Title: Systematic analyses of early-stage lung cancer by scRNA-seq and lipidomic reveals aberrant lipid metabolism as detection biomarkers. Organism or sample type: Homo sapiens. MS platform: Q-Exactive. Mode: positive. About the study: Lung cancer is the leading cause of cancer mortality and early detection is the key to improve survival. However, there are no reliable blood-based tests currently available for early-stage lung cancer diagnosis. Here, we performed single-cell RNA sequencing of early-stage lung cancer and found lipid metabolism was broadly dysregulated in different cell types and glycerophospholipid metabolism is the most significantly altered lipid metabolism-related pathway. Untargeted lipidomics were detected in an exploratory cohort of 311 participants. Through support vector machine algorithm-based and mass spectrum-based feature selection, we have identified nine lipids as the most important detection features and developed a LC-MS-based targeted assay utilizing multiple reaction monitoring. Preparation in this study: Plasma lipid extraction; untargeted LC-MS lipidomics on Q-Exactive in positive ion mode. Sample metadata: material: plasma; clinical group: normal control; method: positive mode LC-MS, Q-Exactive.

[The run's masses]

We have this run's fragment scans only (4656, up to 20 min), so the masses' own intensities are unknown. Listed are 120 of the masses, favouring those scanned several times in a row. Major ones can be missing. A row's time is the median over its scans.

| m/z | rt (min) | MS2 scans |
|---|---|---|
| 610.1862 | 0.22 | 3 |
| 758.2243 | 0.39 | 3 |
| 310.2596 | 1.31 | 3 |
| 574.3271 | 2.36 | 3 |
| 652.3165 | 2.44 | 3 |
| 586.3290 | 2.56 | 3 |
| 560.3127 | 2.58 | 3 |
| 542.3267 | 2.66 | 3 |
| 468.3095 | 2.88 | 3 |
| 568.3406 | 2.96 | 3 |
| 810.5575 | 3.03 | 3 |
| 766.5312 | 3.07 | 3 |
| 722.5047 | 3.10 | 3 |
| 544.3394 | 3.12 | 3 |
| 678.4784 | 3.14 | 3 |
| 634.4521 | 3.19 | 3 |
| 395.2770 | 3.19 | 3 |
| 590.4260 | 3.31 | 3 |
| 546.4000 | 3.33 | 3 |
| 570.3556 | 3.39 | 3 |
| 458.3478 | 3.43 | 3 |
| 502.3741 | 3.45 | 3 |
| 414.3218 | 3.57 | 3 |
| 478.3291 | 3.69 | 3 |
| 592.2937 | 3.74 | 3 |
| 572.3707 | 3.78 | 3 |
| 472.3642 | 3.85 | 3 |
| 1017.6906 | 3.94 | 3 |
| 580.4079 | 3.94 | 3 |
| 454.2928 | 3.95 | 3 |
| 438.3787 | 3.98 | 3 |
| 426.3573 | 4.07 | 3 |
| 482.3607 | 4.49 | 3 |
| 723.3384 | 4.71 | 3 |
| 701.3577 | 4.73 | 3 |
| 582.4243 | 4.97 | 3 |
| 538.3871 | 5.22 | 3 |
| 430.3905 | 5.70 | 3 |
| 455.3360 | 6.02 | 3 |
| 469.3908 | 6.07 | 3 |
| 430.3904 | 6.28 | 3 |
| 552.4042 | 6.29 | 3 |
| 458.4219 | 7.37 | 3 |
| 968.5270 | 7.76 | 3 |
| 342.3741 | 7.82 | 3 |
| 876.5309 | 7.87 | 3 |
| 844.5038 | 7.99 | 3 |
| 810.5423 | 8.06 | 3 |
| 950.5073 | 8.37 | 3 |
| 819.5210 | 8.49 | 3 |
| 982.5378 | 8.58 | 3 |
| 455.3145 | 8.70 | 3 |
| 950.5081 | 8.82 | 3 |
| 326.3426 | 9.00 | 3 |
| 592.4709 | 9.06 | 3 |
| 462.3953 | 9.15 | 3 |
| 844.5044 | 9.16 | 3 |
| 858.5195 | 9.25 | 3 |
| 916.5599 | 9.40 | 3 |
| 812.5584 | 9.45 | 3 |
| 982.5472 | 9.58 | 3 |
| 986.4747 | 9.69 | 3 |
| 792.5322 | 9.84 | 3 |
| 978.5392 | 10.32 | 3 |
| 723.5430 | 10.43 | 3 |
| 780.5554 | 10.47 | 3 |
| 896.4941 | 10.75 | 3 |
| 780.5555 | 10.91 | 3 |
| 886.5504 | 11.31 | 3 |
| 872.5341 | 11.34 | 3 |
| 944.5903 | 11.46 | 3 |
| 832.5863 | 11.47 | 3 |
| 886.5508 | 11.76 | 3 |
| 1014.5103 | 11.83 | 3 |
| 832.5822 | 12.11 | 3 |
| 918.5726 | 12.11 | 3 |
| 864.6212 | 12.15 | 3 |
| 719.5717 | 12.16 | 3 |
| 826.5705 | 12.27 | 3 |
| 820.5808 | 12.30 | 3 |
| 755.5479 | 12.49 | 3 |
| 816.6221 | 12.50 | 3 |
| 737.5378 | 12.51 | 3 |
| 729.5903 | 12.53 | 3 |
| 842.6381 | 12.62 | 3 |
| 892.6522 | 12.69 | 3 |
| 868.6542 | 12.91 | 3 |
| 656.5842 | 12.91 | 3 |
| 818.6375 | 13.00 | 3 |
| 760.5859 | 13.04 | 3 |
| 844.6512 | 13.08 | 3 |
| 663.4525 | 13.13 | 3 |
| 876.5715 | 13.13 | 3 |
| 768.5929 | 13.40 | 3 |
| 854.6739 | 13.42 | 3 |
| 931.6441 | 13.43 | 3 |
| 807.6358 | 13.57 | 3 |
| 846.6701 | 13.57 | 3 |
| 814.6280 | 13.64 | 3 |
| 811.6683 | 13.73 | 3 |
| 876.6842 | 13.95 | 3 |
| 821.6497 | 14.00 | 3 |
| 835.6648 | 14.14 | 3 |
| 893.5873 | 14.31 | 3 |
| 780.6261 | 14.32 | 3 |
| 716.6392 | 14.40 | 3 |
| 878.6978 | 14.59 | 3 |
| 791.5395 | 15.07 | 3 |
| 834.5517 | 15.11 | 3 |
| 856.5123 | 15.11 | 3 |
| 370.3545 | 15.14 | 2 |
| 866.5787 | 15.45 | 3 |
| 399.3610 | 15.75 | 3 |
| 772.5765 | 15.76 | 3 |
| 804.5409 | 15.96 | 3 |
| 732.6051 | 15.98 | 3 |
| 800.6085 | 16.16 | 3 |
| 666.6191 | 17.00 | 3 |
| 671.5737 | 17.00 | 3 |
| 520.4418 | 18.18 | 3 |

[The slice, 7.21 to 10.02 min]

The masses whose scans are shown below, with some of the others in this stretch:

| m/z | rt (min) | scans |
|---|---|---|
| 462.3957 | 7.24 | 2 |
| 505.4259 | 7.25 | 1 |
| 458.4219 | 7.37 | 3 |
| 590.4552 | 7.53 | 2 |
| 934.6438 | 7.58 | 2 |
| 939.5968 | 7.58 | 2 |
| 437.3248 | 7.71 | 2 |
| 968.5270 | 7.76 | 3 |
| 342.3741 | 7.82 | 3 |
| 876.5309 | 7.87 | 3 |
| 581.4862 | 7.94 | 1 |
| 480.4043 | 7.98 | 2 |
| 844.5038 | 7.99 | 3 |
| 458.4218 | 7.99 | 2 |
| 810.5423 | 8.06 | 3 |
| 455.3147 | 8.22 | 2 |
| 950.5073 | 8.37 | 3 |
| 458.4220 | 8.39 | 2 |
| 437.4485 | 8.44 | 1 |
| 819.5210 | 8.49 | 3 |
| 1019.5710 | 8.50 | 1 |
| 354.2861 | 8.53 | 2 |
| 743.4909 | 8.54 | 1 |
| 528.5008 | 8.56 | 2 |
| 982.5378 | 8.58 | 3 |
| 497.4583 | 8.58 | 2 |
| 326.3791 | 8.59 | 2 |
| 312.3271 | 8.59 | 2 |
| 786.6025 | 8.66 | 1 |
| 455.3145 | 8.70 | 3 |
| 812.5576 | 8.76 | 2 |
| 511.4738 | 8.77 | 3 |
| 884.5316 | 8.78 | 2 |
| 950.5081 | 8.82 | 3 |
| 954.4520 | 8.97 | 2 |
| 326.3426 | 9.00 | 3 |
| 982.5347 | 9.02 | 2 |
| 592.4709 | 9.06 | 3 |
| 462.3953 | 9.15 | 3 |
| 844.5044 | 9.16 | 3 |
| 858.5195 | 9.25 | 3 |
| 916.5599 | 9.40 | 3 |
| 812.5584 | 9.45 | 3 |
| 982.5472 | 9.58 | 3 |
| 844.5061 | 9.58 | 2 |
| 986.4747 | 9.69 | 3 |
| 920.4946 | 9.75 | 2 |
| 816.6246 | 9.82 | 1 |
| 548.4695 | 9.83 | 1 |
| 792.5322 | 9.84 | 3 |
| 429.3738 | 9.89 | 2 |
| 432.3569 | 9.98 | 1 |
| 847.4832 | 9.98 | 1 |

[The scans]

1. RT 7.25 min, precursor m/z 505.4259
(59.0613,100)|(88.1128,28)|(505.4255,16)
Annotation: Ion formula C30H58NaO4+; adduct and structure open. This ion alone may not settle the call. Some main peaks are unassigned, so the spectrum may be mixed.

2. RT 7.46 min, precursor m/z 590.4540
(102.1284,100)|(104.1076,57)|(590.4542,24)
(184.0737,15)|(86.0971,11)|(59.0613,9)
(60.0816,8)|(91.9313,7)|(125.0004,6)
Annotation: Probably LPC O-24:2, C32H64NO6P, as [M+H]+.
Fragment ions:
60.0816 C3H10N+
86.0971 C5H12N+
102.1284 C6H16N+
104.1076 C5H14NO+
125.0004 C2H6O4P+
184.0737 C5H15NO4P+
590.4542 C32H65NO6P+ (precursor)

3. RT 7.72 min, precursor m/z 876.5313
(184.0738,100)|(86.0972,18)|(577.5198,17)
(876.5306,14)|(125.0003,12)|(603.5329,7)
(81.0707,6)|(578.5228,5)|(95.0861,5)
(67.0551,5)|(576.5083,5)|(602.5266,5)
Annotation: Fragments with one fitting formula: 86.0972 C5H12N+, 81.0707 C6H9+.

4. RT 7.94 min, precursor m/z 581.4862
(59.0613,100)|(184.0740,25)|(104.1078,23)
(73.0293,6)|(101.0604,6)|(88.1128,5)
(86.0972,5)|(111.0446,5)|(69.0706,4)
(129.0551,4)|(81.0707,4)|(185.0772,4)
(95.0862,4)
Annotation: Fragments with one fitting formula: 104.1078 C5H14NO+, 88.1128 C5H14N+, 73.0293 C3H5O2+, 59.0613 C2H7N2+.

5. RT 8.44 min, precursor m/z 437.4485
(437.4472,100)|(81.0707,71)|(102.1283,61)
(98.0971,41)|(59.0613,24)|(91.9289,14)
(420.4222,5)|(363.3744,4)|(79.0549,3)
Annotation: C28H57N2O+; most likely C28H56N2O as [M+H]+. No structure assigned.
Fragment ions:
59.0613 C2H7N2+
79.0549 C6H7+
81.0707 C6H9+
98.0971 C6H12N+
102.1283 C6H16N+
363.3744 C24H47N2+ (C4H10O lost)
420.4222 C28H54NO+ (NH3 lost)
437.4472 C28H57N2O+ (precursor)

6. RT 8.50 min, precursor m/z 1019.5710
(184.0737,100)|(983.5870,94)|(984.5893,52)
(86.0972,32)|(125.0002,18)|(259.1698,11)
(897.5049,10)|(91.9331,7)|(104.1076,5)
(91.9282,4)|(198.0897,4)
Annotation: Fragments with one fitting formula: 104.1076 C5H14NO+, 86.0972 C5H12N+.

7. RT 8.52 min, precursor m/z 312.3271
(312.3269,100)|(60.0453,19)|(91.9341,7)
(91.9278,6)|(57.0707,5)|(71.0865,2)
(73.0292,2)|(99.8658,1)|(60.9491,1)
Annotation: C20H42NO+; most likely C20H41NO as [M+H]+. No structure assigned.
Possible structures for C20H41NO [M+H]+ (probability):
N-octadecylacetamide, CCCCCCCCCCCCCCCCCCNC(C)=O: 31%
something else: 69%
Fragment ions:
57.0707 C4H9+
60.0453 C2H6NO+
71.0865 C5H11+
312.3269 C20H42NO+ (precursor)

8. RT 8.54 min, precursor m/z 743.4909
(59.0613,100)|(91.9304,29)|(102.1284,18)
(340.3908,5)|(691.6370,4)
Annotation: Fragments with one fitting formula: 102.1284 C6H16N+, 59.0613 C2H7N2+.

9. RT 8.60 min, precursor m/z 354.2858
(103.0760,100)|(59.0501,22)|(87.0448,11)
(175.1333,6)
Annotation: C17H40NO6+; most likely C17H36O6 as [M+NH4]+. No structure assigned. Likely class: Organooxygen compounds.
Possible structures for C17H36O6 [M+NH4]+ (probability):
CCCCOCCOCCOCOCCOCCOCCCC: 42%
something else: 58%
Fragment ions:
59.0501 C3H7O+
87.0448 C4H7O2+
103.0760 C5H11O2+
175.1333 C9H19O3+

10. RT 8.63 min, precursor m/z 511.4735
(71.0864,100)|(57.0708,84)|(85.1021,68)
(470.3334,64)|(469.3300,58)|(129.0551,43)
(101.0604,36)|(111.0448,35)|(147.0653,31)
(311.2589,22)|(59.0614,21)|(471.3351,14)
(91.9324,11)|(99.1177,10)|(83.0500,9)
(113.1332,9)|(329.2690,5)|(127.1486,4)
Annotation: Ion formula C32H63O4+; adduct and structure open. Likely class: Fatty Acyls.
Fragment ions:
57.0708 C4H9+
71.0864 C5H11+
83.0500 C5H7O+
85.1021 C6H13+
99.1177 C7H15+
101.0604 C5H9O2+
111.0448 C6H7O2+
113.1332 C8H17+
127.1486 C9H19+
129.0551 C6H9O3+
147.0653 C6H11O4+
311.2589 C19H35O3+
329.2690 C19H37O4+

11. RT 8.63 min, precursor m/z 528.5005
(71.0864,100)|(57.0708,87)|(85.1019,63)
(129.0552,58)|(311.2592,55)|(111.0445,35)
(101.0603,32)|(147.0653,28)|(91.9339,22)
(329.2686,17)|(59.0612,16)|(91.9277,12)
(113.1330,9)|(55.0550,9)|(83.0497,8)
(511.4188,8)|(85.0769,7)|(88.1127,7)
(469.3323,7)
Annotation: C32H66NO4+; most likely C32H62O4 as [M+NH4]+. No structure assigned. Likely class: Fatty Acyls.
Possible structures for C32H62O4 [M+NH4]+ (probability):
bis(11-methyldodecyl) hexanedioate, CC(C)CCCCCCCCCCOC(=O)CCCCC(=O)OCCCCCCCCCCC(C)C: 23%
ditridecyl hexanedioate, CCCCCCCCCCCCCOC(=O)CCCCC(=O)OCCCCCCCCCCCCC: 6%
bis(3-butylnonyl) hexanedioate, CCCCCCC(CCCC)CCOC(=O)CCCCC(=O)OCCC(CCCC)CCCCCC: 5%
something else: 66%
Fragment ions:
55.0550 C4H7+
57.0708 C4H9+
71.0864 C5H11+
83.0497 C5H7O+
85.1019 C6H13+
101.0603 C5H9O2+
111.0445 C6H7O2+
113.1330 C8H17+
129.0552 C6H9O3+
147.0653 C6H11O4+
329.2686 C19H37O4+

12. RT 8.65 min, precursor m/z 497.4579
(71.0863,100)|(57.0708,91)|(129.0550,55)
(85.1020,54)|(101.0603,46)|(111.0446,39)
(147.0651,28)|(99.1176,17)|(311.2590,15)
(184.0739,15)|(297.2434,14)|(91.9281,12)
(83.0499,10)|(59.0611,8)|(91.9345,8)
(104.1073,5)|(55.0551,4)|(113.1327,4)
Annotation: Ion formula C31H61O4+; adduct and structure open. Likely class: Fatty Acyls.
Fragment ions:
55.0551 C4H7+
57.0708 C4H9+
71.0863 C5H11+
83.0499 C5H7O+
85.1020 C6H13+
99.1176 C7H15+
101.0603 C5H9O2+
111.0446 C6H7O2+
113.1327 C8H17+
129.0550 C6H9O3+
147.0651 C6H11O4+
297.2434 C18H33O3+
311.2590 C19H35O3+

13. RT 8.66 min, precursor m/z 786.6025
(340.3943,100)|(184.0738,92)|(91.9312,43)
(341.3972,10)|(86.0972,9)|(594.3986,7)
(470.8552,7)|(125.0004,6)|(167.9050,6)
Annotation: phosphatidylcholine; PC 36:2; C44H84NO8P; [M+H]+.
Fragment ions:
86.0972 C5H12N+
125.0004 C2H6O4P+
184.0738 C5H15NO4P+
340.3943 C23H50N+

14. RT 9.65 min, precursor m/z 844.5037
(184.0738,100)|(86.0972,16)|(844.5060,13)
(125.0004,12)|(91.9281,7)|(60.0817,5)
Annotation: Fragments with one fitting formula: 86.0972 C5H12N+, 60.0817 C3H10N+.

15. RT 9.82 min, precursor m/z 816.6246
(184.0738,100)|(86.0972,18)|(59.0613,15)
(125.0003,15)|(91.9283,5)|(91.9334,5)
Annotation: Fragments with one fitting formula: 86.0972 C5H12N+, 59.0613 C2H7N2+.

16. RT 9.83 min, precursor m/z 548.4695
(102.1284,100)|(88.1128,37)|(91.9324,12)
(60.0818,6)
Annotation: Ranked ion formulas (unconfirmed): C34H62NO4+, score 0.61. Fragments with one fitting formula: 102.1284 C6H16N+, 88.1128 C5H14N+, 60.0818 C3H10N+.

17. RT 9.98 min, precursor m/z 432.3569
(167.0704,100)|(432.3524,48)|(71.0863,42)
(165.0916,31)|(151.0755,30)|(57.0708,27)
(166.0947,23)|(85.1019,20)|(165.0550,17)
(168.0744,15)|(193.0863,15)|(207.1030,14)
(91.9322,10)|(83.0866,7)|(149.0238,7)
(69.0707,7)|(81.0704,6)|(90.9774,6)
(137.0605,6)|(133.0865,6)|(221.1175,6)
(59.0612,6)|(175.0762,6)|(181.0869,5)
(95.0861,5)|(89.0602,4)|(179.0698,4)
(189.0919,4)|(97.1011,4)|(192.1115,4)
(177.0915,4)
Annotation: Fragments with one fitting formula: 85.1019 C6H13+, 83.0866 C6H11+, 81.0704 C6H9+, 71.0863 C5H11+, 69.0707 C5H9+, 59.0612 C2H7N2+, 57.0708 C4H9+.

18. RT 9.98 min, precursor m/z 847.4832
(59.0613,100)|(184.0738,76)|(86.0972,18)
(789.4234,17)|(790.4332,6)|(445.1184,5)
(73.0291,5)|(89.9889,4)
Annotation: Fragments with one fitting formula: 86.0972 C5H12N+, 73.0291 C3H5O2+, 59.0613 C2H7N2+.

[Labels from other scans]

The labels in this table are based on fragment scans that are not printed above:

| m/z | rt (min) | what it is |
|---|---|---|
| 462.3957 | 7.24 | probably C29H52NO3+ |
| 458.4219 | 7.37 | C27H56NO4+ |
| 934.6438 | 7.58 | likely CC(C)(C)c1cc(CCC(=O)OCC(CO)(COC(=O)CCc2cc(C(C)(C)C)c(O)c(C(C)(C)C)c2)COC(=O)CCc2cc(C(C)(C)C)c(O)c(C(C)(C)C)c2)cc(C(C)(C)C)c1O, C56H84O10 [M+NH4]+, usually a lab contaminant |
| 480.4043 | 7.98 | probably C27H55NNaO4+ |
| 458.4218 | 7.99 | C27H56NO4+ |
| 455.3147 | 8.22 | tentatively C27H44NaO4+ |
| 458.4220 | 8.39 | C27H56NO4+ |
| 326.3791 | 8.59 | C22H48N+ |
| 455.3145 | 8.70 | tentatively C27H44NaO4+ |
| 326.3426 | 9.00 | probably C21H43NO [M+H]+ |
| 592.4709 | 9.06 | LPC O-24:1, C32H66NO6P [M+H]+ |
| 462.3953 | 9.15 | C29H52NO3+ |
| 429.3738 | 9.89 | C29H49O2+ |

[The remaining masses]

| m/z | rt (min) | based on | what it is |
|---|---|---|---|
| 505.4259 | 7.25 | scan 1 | probably C30H58NaO4+ (the spectrum may be mixed) |
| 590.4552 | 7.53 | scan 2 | likely LPC O-24:2, C32H64NO6P [M+H]+ |
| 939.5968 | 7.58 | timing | probably [M+Na]+ of the molecule that gives 934.6438 (C56H84O10), usually a lab contaminant |
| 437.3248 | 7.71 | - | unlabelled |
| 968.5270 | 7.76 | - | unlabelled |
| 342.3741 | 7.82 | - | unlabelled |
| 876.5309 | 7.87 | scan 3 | unlabelled |
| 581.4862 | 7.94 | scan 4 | unlabelled |
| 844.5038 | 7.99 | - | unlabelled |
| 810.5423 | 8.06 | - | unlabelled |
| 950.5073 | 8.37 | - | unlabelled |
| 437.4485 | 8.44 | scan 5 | probably C28H56N2O [M+H]+ |
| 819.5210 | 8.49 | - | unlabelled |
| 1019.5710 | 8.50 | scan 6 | unlabelled |
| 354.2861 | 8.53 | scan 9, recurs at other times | probably C17H36O6 [M+NH4]+ (perhaps background, or a peak's tail) |
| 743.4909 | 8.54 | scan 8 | unlabelled |
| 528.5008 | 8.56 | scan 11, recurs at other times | probably C32H62O4 [M+NH4]+ (perhaps background, or a peak's tail) |
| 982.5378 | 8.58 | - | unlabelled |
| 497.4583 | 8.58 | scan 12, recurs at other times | C31H61O4+ (perhaps background, or a peak's tail) |
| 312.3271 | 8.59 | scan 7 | probably C20H41NO [M+H]+ |
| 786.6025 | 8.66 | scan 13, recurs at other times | PC 36:2, C44H84NO8P [M+H]+ (perhaps background, or a peak's tail) |
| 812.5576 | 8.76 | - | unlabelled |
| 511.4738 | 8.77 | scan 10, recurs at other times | C32H63O4+ (perhaps background, or a peak's tail) |
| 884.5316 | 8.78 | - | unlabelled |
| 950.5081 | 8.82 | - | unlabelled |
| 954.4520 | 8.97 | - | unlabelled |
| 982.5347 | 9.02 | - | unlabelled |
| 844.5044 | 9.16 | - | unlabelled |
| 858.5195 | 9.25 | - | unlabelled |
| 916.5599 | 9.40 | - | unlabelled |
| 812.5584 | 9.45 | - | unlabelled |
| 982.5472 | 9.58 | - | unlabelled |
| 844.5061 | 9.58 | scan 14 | unlabelled |
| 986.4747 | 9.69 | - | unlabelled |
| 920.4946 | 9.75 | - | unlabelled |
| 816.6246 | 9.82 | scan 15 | unlabelled |
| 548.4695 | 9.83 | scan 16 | unlabelled |
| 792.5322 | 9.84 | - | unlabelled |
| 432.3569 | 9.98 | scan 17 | unlabelled |
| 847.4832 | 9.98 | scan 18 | unlabelled |

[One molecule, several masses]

- At 7.58 min, 2 masses probably come from one molecule, likely CC(C)(C)c1cc(CCC(=O)OCC(CO)(COC(=O)CCc2cc(C(C)(C)C)c(O)c(C(C)(C)C)c2)COC(=O)CCc2cc(C(C)(C)C)c(O)c(C(C)(C)C)c2)cc(C(C)(C)C)c1O (C56H84O10), usually a lab contaminant: 934.6438 [M+NH4]+ and 939.5968 [M+Na]+.